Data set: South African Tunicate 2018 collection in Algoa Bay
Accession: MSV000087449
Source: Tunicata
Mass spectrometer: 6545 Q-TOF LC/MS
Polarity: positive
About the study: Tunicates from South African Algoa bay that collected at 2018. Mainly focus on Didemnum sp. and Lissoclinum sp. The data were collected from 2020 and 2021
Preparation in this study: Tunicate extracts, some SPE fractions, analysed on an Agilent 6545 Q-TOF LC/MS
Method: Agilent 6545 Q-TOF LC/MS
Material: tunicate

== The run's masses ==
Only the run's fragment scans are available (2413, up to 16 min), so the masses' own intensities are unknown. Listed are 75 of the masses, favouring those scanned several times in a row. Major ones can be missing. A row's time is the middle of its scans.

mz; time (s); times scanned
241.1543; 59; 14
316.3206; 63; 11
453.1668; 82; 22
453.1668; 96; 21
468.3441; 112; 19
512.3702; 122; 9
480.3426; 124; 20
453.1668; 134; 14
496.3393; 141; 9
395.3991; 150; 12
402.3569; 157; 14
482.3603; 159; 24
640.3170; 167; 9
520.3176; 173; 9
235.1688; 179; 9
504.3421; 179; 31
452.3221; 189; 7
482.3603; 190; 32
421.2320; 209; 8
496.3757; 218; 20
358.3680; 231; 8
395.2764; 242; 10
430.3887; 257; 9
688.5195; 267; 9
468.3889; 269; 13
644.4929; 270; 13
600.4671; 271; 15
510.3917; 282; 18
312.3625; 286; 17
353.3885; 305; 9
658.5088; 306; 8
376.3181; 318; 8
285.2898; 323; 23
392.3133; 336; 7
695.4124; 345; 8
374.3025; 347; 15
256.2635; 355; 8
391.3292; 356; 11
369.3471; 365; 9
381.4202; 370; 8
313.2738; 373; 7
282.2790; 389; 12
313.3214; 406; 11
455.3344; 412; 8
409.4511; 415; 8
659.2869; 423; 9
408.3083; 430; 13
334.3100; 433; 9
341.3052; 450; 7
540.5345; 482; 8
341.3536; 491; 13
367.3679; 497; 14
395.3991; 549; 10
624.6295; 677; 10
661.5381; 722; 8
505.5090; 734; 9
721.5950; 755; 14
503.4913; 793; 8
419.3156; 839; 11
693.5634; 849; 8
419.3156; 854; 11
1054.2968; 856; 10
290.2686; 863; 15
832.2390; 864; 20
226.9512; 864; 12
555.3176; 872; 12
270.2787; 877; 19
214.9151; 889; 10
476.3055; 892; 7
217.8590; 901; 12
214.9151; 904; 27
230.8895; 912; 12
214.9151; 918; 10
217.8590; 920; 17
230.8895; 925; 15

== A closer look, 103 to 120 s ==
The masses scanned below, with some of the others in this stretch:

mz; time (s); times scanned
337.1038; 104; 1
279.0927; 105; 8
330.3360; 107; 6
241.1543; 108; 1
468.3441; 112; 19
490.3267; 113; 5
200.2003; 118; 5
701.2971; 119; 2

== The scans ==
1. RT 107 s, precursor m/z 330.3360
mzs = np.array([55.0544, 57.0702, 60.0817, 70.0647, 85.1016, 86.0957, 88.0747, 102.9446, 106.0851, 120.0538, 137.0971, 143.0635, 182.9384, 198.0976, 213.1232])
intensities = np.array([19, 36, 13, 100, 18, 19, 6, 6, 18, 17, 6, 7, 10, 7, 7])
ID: Composition C20H44NO2+; not identified further. Estimated probability 0.98. Likely class: Fatty Acyls.
Peak assignments: 55.0544 = C4H7+ | 57.0702 = C4H9+ | 85.1016 = C6H13+

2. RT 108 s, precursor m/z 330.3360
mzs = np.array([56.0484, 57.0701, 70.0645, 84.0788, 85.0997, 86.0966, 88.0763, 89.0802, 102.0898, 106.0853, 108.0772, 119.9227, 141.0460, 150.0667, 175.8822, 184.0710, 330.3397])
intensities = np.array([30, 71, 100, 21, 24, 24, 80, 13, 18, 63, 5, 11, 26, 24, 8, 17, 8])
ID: Composition C20H44NO2+; not identified further. Estimated probability 1.00.
Peak assignments: 57.0701 = C4H9+ | 330.3397 = C20H44NO2+ (precursor)

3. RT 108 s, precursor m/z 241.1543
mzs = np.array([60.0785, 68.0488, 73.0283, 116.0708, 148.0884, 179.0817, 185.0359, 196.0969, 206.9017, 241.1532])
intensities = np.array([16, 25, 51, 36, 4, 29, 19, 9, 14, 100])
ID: Tentative composition C12H21N2O3+. Estimated probability 0.51.
Peak assignments: 68.0488 = C4H6N+ (loss of C8H15NO3) | 73.0283 = C3H5O2+ (loss of C9H16N2O) | 116.0708 = C5H10NO2+ (loss of C7H11NO) | 179.0817 = C9H11N2O2+ | 196.0969 = C10H14NO3+ (loss of C2H7N) | 241.1532 = C12H21N2O3+ (precursor)

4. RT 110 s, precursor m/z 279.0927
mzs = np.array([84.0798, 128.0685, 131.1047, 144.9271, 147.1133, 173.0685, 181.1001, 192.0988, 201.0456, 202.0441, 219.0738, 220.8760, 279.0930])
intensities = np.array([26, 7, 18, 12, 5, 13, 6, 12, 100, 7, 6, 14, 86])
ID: Precursor loses C6H6 to 201.0456. Low-mass fragments fit 84.0798 C5H10N+.

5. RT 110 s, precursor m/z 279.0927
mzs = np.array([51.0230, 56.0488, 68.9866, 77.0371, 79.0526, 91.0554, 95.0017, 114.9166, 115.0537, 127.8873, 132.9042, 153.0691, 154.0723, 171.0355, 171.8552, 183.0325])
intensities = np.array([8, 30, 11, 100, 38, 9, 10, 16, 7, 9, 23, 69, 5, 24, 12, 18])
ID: Tentative composition C18H16OP+.

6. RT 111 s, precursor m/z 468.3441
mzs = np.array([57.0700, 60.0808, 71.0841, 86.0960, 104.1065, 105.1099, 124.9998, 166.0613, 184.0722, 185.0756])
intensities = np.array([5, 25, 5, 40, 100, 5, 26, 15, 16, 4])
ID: Probably LPC O-15:0, C23H50NO6P, as [M+H]+. Estimated probability 0.72.
Peak assignments: 57.0700 = C4H9+ | 60.0808 = C3H10N+ | 86.0960 = C5H12N+ | 104.1065 = C5H14NO+ | 124.9998 = C2H6O4P+ | 166.0613 = C9H10O3+• | 184.0722 = C5H15NO4P+

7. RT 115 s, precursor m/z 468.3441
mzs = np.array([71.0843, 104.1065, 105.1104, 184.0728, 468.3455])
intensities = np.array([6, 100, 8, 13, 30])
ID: Tentatively the lipid LPC O-15:0 (C23H50NO6P, [M+H]+). A better scan would help confirm this. Estimated probability 0.52.
Peak assignments: 104.1065 = C5H14NO+ | 184.0728 = C5H15NO4P+ | 468.3455 = C23H51NO6P+ (precursor)

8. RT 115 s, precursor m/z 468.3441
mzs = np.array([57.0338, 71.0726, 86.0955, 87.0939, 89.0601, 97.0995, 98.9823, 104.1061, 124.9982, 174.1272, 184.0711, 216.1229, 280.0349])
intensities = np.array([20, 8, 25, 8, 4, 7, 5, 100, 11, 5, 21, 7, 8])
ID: Probably LPC O-15:0, C23H50NO6P, as [M+H]+. Estimated probability 0.70.
Peak assignments: 57.0338 = C3H5O+ | 86.0955 = C5H12N+ | 104.1061 = C5H14NO+ | 174.1272 = C12H16N+

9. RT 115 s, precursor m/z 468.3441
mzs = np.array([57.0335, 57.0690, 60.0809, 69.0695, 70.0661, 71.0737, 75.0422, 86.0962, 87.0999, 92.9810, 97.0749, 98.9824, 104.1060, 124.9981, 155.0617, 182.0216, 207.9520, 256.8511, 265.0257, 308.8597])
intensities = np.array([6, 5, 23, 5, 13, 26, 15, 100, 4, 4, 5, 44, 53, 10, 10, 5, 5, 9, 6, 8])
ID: Probably LPC O-15:0, C23H50NO6P, as [M+H]+. Estimated probability 0.77.
Peak assignments: 57.0335 = C3H5O+ | 57.0690 = C4H9+ | 60.0809 = C3H10N+ | 69.0695 = C5H9+ | 86.0962 = C5H12N+ | 104.1060 = C5H14NO+ | 182.0216 = C4H9NO5P+

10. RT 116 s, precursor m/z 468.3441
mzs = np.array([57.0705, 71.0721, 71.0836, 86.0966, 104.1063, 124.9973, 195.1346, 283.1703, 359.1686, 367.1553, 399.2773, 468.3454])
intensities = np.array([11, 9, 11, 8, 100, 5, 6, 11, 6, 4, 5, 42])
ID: Probably LPC O-15:0, C23H50NO6P, as [M+H]+. A better scan would help confirm this. Estimated probability 0.75.
Peak assignments: 57.0705 = C4H9+ | 86.0966 = C5H12N+ | 104.1063 = C5H14NO+ | 468.3454 = C23H51NO6P+ (precursor)

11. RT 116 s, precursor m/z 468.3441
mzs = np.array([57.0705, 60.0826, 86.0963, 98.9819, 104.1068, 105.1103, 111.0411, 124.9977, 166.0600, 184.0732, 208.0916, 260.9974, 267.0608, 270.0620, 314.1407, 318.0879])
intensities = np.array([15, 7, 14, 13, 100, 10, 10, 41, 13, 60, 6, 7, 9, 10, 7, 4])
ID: Probably LPC O-15:0, C23H50NO6P, as [M+H]+. A better scan would help confirm this. Estimated probability 0.75.
Peak assignments: 57.0705 = C4H9+ | 86.0963 = C5H12N+ | 104.1068 = C5H14NO+ | 184.0732 = C5H15NO4P+

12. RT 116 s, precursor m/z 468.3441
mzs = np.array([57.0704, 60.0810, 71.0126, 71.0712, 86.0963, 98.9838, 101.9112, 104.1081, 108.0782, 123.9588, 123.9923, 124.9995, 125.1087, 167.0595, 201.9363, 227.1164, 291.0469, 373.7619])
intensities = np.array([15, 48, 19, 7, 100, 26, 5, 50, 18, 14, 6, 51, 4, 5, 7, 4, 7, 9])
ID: Probably LPC O-15:0, C23H50NO6P, as [M+H]+. Estimated probability 0.77.
Peak assignments: 57.0704 = C4H9+ | 60.0810 = C3H10N+ | 71.0126 = C3H3O2+ | 86.0963 = C5H12N+ | 98.9838 = H4O4P+ | 124.9995 = C2H6O4P+

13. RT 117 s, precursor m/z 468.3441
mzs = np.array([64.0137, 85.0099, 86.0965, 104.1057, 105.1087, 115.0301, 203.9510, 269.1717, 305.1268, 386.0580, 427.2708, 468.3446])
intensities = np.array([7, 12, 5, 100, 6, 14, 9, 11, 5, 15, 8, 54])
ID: Composition C23H51NO6P+; not identified further. A better scan would help confirm this.

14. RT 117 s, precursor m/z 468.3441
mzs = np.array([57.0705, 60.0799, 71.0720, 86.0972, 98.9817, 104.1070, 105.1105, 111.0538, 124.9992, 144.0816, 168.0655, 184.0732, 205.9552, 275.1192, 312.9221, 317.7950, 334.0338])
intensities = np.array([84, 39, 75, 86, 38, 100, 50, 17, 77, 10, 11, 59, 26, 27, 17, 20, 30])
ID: Probably LPC O-15:0, C23H50NO6P, as [M+H]+. Estimated probability 0.76.
Peak assignments: 57.0705 = C4H9+ | 60.0799 = C3H10N+ | 86.0972 = C5H12N+ | 104.1070 = C5H14NO+ | 124.9992 = C2H6O4P+ | 144.0816 = C10H10N+ | 168.0655 = C8H10NO3+ | 184.0732 = C5H15NO4P+

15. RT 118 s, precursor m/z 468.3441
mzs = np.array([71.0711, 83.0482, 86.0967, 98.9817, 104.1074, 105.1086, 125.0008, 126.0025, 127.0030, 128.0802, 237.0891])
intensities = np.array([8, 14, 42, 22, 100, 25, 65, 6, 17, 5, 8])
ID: Probably LPC O-15:0, C23H50NO6P, as [M+H]+. Estimated probability 0.76.
Peak assignments: 83.0482 = C5H7O+ | 86.0967 = C5H12N+ | 104.1074 = C5H14NO+ | 237.0891 = C9H18O5P+

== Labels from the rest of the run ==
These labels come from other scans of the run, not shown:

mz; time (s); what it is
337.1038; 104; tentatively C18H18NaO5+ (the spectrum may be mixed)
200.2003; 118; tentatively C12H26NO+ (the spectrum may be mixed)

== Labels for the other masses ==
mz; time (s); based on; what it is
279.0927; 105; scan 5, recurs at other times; tentatively C18H16OP+ (perhaps background, or a peak's tail)
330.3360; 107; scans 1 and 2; C20H44NO2+
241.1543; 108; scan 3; tentatively C12H21N2O3+
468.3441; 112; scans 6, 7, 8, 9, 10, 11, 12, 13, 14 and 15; likely LPC O-15:0, C23H50NO6P [M+H]+
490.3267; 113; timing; probably [M+Na]+ of the molecule that gives 468.3441 (likely LPC O-15:0)
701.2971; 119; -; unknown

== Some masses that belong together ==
- At 112 s, 2 masses probably come from one molecule, likely LPC O-15:0 (C23H50NO6P): 468.3441 [M+H]+ and 490.3267 [M+Na]+.